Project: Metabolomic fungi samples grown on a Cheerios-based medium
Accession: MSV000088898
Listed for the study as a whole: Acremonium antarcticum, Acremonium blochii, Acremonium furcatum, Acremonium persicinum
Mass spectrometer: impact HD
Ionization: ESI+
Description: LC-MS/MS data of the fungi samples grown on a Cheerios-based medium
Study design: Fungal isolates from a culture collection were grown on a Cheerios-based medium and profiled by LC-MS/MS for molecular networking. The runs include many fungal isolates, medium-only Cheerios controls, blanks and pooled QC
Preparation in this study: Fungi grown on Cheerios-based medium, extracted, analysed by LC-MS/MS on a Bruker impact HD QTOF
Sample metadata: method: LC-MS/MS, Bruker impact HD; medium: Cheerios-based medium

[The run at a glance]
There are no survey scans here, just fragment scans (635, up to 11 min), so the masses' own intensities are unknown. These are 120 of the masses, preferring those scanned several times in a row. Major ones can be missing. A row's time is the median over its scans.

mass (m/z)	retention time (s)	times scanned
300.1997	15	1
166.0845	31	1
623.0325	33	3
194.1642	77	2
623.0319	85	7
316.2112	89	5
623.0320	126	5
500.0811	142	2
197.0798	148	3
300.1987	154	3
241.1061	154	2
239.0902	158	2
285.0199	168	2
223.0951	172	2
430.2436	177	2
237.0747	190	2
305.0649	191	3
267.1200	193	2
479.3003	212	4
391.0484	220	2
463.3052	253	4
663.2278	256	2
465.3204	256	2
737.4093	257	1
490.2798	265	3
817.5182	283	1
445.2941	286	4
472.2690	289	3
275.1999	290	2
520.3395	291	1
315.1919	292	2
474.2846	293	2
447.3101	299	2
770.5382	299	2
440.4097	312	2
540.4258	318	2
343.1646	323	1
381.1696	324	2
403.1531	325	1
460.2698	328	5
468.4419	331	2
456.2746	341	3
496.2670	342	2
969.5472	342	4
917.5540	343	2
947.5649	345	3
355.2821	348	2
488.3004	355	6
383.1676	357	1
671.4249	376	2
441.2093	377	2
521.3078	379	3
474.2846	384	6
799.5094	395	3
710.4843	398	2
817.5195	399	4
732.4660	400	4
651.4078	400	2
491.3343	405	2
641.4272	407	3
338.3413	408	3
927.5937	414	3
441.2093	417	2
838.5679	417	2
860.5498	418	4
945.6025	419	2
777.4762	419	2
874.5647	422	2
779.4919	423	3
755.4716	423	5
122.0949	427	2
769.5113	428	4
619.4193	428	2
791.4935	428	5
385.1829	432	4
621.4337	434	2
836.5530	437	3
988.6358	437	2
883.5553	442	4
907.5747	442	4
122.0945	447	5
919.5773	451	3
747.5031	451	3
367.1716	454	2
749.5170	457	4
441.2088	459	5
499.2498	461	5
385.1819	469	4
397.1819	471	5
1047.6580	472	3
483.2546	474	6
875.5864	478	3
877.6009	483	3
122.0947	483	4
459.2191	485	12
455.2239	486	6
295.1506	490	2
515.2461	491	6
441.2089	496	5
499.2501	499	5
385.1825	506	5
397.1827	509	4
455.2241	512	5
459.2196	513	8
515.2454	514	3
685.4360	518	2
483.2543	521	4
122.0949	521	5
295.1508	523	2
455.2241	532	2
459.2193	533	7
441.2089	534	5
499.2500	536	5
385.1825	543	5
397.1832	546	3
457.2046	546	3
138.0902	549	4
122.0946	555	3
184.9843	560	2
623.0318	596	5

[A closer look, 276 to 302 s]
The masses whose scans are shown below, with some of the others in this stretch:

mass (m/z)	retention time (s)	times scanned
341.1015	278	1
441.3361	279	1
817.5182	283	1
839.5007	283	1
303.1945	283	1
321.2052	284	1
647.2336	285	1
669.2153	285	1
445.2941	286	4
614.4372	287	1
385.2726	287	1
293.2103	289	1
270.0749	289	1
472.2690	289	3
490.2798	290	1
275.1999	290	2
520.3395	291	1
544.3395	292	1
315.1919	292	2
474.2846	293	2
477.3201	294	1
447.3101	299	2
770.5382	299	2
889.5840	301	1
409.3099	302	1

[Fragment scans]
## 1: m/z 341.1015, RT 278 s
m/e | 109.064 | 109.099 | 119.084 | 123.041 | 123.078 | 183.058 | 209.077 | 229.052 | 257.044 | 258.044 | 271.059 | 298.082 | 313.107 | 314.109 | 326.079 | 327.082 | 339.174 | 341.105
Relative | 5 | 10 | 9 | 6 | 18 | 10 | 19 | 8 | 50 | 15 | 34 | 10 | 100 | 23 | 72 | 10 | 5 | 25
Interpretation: Composition C19H17O6+; not identified further. Another ion of the same compound would help confirm this.

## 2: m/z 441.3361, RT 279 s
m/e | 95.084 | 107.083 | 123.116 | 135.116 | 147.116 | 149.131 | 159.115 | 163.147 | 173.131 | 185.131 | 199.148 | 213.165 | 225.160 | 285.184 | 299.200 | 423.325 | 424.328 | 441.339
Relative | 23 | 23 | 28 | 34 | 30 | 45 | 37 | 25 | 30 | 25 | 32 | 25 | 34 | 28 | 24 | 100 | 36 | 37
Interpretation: Composition C29H45O3+; not identified further. Estimated probability 0.94.
Fragment ions:
m/z 299.200 C20H27O2+
m/z 285.184 C19H25O2+
m/z 225.160 C17H21+
m/z 185.131 C14H17+
m/z 173.131 C13H17+
m/z 163.147 C12H19+
m/z 159.115 C12H15+
m/z 149.131 C11H17+
m/z 147.116 C11H15+
m/z 135.116 C10H15+
m/z 123.116 C9H15+
m/z 95.084 C7H11+

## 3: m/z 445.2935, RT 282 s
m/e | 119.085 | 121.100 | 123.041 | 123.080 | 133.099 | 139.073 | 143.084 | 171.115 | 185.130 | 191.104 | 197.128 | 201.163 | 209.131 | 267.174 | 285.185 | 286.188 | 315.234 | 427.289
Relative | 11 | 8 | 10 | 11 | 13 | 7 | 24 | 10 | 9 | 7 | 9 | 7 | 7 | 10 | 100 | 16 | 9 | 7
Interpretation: Best ion formula, uncertain: C27H41O5+. A better scan would help confirm this.

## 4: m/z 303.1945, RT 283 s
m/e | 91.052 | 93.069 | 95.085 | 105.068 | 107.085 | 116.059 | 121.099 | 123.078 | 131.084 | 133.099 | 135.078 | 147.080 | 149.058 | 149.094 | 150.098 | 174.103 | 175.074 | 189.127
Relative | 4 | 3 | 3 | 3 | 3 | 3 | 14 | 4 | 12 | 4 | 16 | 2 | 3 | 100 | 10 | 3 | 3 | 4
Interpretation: Composition C19H27O3+; not identified further. Estimated probability 0.98.
Fragment ions:
m/z 149.094 C10H13O+
m/z 131.084 C10H11+
m/z 121.099 C9H13+

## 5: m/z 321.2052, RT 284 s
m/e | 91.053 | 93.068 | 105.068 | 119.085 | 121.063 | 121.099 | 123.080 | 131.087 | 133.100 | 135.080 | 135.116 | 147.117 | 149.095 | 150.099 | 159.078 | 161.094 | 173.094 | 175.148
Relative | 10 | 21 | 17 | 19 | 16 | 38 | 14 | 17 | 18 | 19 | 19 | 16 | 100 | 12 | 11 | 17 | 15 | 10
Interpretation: C19H29O4+; most likely C19H28O4 as [M+H]+. No structure assigned. Estimated probability 0.81.
Fragment ions:
m/z 175.148 C13H19+
m/z 173.094 C12H13O+
m/z 161.094 C11H13O+
m/z 149.095 C10H13O+
m/z 135.116 C10H15+
m/z 135.080 C9H11O+
m/z 133.100 C10H13+
m/z 123.080 C8H11O+
m/z 121.063 C8H9O+
m/z 119.085 C9H11+
m/z 105.068 C8H9+
m/z 93.068 C7H9+
m/z 91.053 C7H7+

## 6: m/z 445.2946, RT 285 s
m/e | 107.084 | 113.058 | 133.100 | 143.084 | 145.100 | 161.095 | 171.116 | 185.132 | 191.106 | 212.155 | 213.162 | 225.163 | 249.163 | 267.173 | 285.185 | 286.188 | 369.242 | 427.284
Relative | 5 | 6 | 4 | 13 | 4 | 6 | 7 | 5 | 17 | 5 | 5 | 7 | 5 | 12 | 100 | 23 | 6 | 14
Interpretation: C27H41O5+; most likely C27H40O5 as [M+H]+. No structure assigned. Estimated probability 0.85.
Fragment ions:
m/z 427.284 C27H39O4+ (loss of H2O)
m/z 369.242 C24H33O3+ (loss of C3H8O2)
m/z 285.185 C19H25O2+
m/z 267.173 C19H23O+
m/z 225.163 C17H21+
m/z 213.162 C16H21+
m/z 191.106 C12H15O2+
m/z 185.132 C14H17+
m/z 171.116 C13H15+
m/z 161.095 C11H13O+
m/z 145.100 C11H13+
m/z 143.084 C11H11+
m/z 133.100 C10H13+
m/z 113.058 C6H9O2+
m/z 107.084 C8H11+

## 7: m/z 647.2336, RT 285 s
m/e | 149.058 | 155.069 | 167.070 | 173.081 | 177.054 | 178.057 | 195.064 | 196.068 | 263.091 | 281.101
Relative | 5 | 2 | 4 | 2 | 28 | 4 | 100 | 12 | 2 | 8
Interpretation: Best ion formula, uncertain: C32H39O14+. Estimated probability 0.65.
Possible structures for C32H38O14 [M+H]+ (probability):
CC1CC(=O)OC(C)Cc2cc(O)cc(O)c2C(=O)OC(C)CC(=O)OC(C)Cc2cc(O)cc(O)c2C(=O)OC(C)CC(=O)O1, p=35%
Obuticin, CC1CC(=O)OC(C)Cc2cc(O)cc(O)c2C(=O)OC(C)Cc2cc(O)cc(O)c2C(=O)OC(C)CC(=O)OC(C)CC(=O)O1, p=16%
none of these, p=49%
Fragment ions:
m/z 281.101 C14H17O6+
m/z 195.064 C10H11O4+
m/z 177.054 C10H9O3+
m/z 149.058 C9H9O2+

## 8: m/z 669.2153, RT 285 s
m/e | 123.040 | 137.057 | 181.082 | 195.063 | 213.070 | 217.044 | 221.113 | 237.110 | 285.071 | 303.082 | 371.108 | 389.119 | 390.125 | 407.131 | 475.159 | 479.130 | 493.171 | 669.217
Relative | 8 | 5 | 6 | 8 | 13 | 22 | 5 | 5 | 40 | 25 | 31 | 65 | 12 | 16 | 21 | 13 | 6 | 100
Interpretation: Ranked ion formulas (unconfirmed): C32H38NaO14+, score 0.13.

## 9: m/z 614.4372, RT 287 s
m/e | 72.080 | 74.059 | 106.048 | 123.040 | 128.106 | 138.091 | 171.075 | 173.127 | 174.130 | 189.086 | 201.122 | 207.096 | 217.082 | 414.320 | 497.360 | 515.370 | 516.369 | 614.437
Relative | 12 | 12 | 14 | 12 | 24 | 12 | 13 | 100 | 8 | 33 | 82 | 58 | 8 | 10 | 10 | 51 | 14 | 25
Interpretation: Ranked ion formulas (unconfirmed): C32H60N3O8+, score 0.55. Assuming C32H60N3O8+: fragments: 414.320 C23H44NO5+, 217.082 C8H13N2O5+, 207.096 C7H15N2O5+, 201.122 C9H17N2O3+, 189.086 C7H13N2O4+, 173.127 C8H17N2O2+, 171.075 C7H11N2O3+, 138.091 C8H12NO+, 128.106 C7H14NO+, 74.059 C3H8NO+, 72.080 C4H10N+.

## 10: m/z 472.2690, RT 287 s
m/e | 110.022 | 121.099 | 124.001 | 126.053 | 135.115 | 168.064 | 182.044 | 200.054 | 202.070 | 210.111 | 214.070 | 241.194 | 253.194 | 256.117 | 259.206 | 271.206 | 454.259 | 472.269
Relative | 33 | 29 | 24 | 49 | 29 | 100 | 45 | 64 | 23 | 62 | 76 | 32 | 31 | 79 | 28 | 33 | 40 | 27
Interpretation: Best ion formula, uncertain: C27H38NO6+. Estimated probability 0.53.
Fragment ions:
m/z 472.269 C27H38NO6+ precursor
m/z 256.117 C12H18NO5+
m/z 253.194 C19H25+
m/z 241.194 C18H25+
m/z 214.070 C9H12NO5+
m/z 210.111 C11H16NO3+
m/z 202.070 C8H12NO5+
m/z 200.054 C8H10NO5+
m/z 182.044 C8H8NO4+
m/z 168.064 C8H10NO3+
m/z 135.115 C10H15+
m/z 126.053 C6H8NO2+
m/z 121.099 C9H13+
m/z 110.022 C5H4NO2+

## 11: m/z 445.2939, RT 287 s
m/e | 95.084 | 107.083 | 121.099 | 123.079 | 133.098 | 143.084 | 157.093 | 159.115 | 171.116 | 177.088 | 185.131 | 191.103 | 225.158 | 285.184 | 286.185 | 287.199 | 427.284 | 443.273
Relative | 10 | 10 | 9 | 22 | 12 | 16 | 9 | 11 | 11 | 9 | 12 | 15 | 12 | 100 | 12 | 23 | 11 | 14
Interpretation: C27H41O5+; most likely C27H40O5 as [M+H]+. No structure assigned. Estimated probability 0.84. Class: Steroids and steroid derivatives.
Fragment ions:
m/z 427.284 C27H39O4+ (loss of H2O)
m/z 287.199 C19H27O2+
m/z 285.184 C19H25O2+
m/z 185.131 C14H17+
m/z 177.088 C11H13O2+
m/z 171.116 C13H15+
m/z 159.115 C12H15+
m/z 143.084 C11H11+
m/z 123.079 C8H11O+
m/z 95.084 C7H11+

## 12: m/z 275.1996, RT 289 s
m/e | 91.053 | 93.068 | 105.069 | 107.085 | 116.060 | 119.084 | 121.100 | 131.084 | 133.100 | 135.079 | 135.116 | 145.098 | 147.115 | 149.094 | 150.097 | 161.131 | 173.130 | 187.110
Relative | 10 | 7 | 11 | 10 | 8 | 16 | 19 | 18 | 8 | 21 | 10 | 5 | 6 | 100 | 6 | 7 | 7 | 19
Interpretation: Composition C18H27O2+; not identified further. Estimated probability 1.00.
Fragment ions:
m/z 187.110 C13H15O+ (loss of C5H12O)
m/z 161.131 C12H17+
m/z 149.094 C10H13O+
m/z 147.115 C11H15+
m/z 135.116 C10H15+
m/z 135.079 C9H11O+
m/z 133.100 C10H13+
m/z 131.084 C10H11+
m/z 121.100 C9H13+
m/z 119.084 C9H11+
m/z 107.085 C8H11+
m/z 105.069 C8H9+
m/z 91.053 C7H7+

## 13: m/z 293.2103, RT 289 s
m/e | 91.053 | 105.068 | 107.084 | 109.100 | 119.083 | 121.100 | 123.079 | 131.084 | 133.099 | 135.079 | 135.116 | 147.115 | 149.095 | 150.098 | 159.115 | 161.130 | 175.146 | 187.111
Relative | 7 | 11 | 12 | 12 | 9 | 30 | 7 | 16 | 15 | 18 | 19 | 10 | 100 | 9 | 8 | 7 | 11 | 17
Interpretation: Composition C18H29O3+; not identified further. Estimated probability 0.99.
Fragment ions:
m/z 175.146 C13H19+
m/z 161.130 C12H17+
m/z 159.115 C12H15+
m/z 149.095 C10H13O+
m/z 147.115 C11H15+
m/z 135.116 C10H15+
m/z 135.079 C9H11O+
m/z 133.099 C10H13+
m/z 131.084 C10H11+
m/z 123.079 C8H11O+
m/z 121.100 C9H13+
m/z 109.100 C8H13+
m/z 107.084 C8H11+
m/z 105.068 C8H9+
m/z 91.053 C7H7+

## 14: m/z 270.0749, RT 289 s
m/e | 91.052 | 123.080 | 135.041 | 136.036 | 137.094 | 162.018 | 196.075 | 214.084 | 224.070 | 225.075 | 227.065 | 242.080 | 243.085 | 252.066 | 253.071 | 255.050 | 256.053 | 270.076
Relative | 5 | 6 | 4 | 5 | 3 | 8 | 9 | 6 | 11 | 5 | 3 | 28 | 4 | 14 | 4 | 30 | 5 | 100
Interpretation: C15H12NO4+; most likely C15H11NO4 as [M+H]+. No structure assigned. Estimated probability 0.84.
Possible structures for C15H11NO4 [M+H]+ (probability):
Cc1ccc(O)c2c1C(=O)c1c(O)ccc(N)c1C2=O (in silico), p=6%
1,5,6-trihydroxy-10-imino-2-methylanthracen-9-one, Cc1ccc2c(c1O)C(=O)c1ccc(O)c(O)c1C2=N, p=5%
none of these, p=89%
Fragment ions:
m/z 270.076 C15H12NO4+ precursor
m/z 255.050 C14H9NO4+•
m/z 242.080 C14H12NO3+ (loss of CO)
m/z 214.084 C13H12NO2+ (loss of C2O2)
m/z 196.075 C13H10NO+ (loss of C2H2O3)

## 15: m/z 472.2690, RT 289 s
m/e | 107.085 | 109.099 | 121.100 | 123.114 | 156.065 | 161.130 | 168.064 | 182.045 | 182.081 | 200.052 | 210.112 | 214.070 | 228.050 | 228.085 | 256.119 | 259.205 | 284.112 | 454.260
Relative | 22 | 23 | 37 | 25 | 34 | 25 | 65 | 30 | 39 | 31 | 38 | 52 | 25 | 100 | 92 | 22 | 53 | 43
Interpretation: Composition C27H38NO6+; not identified further. Another ion of the same compound would help confirm this. Estimated probability 0.91.
Fragment ions:
m/z 284.112 C13H18NO6+
m/z 259.205 C18H27O+
m/z 228.085 C10H14NO5+
m/z 228.050 C9H10NO6+
m/z 214.070 C9H12NO5+
m/z 210.112 C11H16NO3+
m/z 182.081 C9H12NO3+
m/z 168.064 C8H10NO3+
m/z 156.065 C7H10NO3+
m/z 121.100 C9H13+
m/z 107.085 C8H11+

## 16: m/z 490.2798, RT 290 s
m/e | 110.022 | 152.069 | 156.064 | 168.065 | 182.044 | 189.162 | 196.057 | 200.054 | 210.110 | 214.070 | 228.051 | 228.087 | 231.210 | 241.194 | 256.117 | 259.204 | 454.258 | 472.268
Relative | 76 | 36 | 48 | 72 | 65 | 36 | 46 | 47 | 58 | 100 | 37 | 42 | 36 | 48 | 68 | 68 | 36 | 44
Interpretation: C27H40NO7+; most likely C27H39NO7 as [M+H]+. No structure assigned. Estimated probability 0.88.
Fragment ions:
m/z 472.268 C27H38NO6+ (loss of H2O)
m/z 454.258 C27H36NO5+ (loss of 2 H2O)
m/z 259.204 C18H27O+
m/z 256.117 C12H18NO5+
m/z 241.194 C18H25+
m/z 231.210 C17H27+
m/z 214.070 C9H12NO5+
m/z 210.110 C11H16NO3+
m/z 200.054 C8H10NO5+
m/z 189.162 C14H21+
m/z 182.044 C8H8NO4+
m/z 168.065 C8H10NO3+
m/z 156.064 C7H10NO3+
m/z 152.069 C8H10NO2+

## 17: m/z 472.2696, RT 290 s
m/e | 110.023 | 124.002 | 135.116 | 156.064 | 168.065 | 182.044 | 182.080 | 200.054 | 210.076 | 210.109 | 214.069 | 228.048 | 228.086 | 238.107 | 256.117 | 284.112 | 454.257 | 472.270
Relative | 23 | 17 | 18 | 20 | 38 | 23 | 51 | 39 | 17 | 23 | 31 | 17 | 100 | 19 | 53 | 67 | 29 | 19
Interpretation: Elutes with scan 16, and together they fit one molecule, C27H39NO7, as [M+H]+ there and [M+H-H2O]+ here. That would make the ion C27H38NO6+.
Fragment ions:
m/z 472.270 C27H38NO6+ precursor
m/z 454.257 C27H36NO5+ (loss of H2O)
m/z 284.112 C13H18NO6+
m/z 256.117 C12H18NO5+
m/z 238.107 C12H16NO4+
m/z 228.086 C10H14NO5+
m/z 228.048 C9H10NO6+
m/z 214.069 C9H12NO5+
m/z 200.054 C8H10NO5+
m/z 182.080 C9H12NO3+
m/z 182.044 C8H8NO4+
m/z 168.065 C8H10NO3+
m/z 156.064 C7H10NO3+
m/z 135.116 C10H15+
m/z 110.023 C5H4NO2+

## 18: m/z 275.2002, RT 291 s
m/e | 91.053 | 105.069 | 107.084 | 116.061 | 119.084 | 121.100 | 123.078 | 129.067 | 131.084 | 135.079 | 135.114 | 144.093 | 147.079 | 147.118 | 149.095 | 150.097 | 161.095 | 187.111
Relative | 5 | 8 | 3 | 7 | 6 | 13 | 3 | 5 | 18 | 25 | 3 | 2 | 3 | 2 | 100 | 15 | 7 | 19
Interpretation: Composition C18H27O2+; not identified further. Estimated probability 1.00.
Fragment ions:
m/z 187.111 C13H15O+ (loss of C5H12O)
m/z 161.095 C11H13O+
m/z 149.095 C10H13O+
m/z 135.079 C9H11O+
m/z 131.084 C10H11+
m/z 121.100 C9H13+
m/z 119.084 C9H11+
m/z 105.069 C8H9+
m/z 91.053 C7H7+

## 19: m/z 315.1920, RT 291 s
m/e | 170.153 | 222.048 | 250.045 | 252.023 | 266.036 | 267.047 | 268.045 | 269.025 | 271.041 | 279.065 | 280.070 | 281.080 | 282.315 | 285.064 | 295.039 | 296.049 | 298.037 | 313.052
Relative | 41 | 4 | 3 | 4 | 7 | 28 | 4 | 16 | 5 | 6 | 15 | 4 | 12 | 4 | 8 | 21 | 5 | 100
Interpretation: Composition C18H28NaO3+; not identified further. Another ion of the same compound would help confirm this. Much of the strong signal is not assigned to this ion.

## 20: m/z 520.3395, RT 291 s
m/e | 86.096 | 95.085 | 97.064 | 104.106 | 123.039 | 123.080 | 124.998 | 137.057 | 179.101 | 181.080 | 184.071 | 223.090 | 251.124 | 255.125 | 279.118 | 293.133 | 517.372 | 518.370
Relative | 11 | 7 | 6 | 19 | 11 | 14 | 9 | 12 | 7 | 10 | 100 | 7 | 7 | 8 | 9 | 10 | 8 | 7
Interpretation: Fragments are those of a lysophosphatidylcholine. Mass fits LPC 18:2, C26H50NO7P, as [M+H]+. Double-bond position and branching are not determined.
Fragment ions:
m/z 251.124 C14H19O4+
m/z 184.071 C5H15NO4P+
m/z 124.998 C2H6O4P+
m/z 123.080 C8H11O+
m/z 104.106 C5H14NO+
m/z 97.064 C6H9O+
m/z 95.085 C7H11+
m/z 86.096 C5H12N+

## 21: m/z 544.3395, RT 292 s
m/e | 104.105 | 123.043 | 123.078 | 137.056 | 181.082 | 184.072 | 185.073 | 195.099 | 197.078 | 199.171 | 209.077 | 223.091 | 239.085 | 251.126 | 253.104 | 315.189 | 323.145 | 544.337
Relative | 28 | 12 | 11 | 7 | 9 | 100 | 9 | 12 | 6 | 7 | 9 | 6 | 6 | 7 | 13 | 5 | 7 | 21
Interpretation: lysophosphatidylcholine; LPC 20:4; C28H50NO7P; [M+H]+.
Fragment ions:
m/z 544.337 C28H51NO7P+ precursor
m/z 315.189 C13H32O6P+
m/z 251.126 C14H19O4+
m/z 239.085 C19H11+
m/z 184.072 C5H15NO4P+

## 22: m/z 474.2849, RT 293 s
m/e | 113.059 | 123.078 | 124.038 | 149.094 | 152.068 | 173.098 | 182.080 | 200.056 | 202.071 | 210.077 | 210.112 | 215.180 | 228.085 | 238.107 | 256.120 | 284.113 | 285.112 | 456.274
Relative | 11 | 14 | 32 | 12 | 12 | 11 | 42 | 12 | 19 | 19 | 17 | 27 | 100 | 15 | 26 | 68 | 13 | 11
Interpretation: Ranked ion formulas (unconfirmed): C22H45NNaO6S+, score 0.36.

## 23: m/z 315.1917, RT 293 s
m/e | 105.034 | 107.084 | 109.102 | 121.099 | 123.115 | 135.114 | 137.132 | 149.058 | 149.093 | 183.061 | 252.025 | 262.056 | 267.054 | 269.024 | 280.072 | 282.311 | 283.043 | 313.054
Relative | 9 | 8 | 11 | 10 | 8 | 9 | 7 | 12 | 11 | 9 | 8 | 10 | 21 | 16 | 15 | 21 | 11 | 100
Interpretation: Composition C18H28NaO3+; not identified further. Another ion of the same compound would help confirm this. Much of the strong signal is not assigned to this ion.

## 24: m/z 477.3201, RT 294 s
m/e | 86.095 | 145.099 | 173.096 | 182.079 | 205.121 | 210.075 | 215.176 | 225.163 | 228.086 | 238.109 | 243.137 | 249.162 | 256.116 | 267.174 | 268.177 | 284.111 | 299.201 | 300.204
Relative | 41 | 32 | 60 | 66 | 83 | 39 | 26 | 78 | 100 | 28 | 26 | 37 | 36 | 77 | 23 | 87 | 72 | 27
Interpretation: Small ions: 86.095 C5H12N+. Possible markers: 86.095 (leucine or isoleucine immonium).

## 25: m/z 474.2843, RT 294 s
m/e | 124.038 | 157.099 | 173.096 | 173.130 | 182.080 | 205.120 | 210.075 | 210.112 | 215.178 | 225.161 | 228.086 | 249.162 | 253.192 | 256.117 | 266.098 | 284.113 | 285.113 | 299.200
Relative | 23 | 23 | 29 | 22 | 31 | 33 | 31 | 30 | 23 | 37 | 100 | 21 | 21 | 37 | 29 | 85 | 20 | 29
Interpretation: Best ion formula, uncertain: C27H40NO6+. Estimated probability 0.59.
Fragment ions:
m/z 256.117 C12H18NO5+
m/z 253.192 C19H25+
m/z 249.162 C19H21+
m/z 228.086 C10H14NO5+
m/z 225.161 C17H21+
m/z 215.178 C16H23+
m/z 210.075 C10H12NO4+
m/z 205.120 C13H17O2+
m/z 182.080 C9H12NO3+
m/z 157.099 C12H13+

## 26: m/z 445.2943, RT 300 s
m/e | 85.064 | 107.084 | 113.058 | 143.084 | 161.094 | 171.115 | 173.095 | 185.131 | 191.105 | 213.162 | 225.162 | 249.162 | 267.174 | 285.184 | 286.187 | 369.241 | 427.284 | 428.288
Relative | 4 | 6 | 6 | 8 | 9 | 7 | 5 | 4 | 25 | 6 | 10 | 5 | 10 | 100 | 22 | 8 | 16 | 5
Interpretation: C27H41O5+; most likely C27H40O5 as [M+H]+. No structure assigned. Estimated probability 0.85.
Fragment ions:
m/z 369.241 C24H33O3+ (loss of C3H8O2)
m/z 285.184 C19H25O2+
m/z 267.174 C19H23O+
m/z 225.162 C17H21+
m/z 213.162 C16H21+
m/z 191.105 C12H15O2+
m/z 185.131 C14H17+
m/z 173.095 C12H13O+
m/z 171.115 C13H15+
m/z 161.094 C11H13O+
m/z 143.084 C11H11+
m/z 113.058 C6H9O2+
m/z 107.084 C8H11+
m/z 85.064 C5H9O+

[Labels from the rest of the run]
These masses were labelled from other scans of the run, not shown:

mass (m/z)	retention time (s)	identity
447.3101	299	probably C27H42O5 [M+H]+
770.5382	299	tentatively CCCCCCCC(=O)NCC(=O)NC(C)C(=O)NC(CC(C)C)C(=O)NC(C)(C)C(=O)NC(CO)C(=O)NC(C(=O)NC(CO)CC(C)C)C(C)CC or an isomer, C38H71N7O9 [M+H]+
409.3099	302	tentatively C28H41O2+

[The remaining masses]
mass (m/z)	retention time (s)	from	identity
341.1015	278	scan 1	probably C19H17O6+
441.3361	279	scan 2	C29H45O3+
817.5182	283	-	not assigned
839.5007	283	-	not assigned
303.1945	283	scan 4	C19H27O3+
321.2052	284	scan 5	probably C19H28O4 [M+H]+
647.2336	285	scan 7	tentatively C32H39O14+
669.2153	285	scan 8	not assigned
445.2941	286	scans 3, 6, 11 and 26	probably C27H40O5 [M+H]+
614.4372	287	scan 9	not assigned
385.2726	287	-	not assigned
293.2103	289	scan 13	C18H29O3+
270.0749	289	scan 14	probably C15H11NO4 [M+H]+
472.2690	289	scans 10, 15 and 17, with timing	probably [M+H-H2O]+ of the molecule that gives 490.2798 (C27H39NO7)
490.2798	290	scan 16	probably C27H39NO7 [M+H]+
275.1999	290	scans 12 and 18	C18H27O2+
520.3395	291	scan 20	LPC 18:2, C26H50NO7P [M+H]+
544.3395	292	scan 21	LPC 20:4, C28H50NO7P [M+H]+
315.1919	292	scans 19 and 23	probably C18H28NaO3+ (the spectrum may be mixed)
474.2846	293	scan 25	tentatively C27H40NO6+
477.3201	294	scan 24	not assigned
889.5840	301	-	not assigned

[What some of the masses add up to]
- At 290 s, 2 masses probably come from one molecule, C27H39NO7: 490.2798 [M+H]+ and 472.2690 [M+H-H2O]+.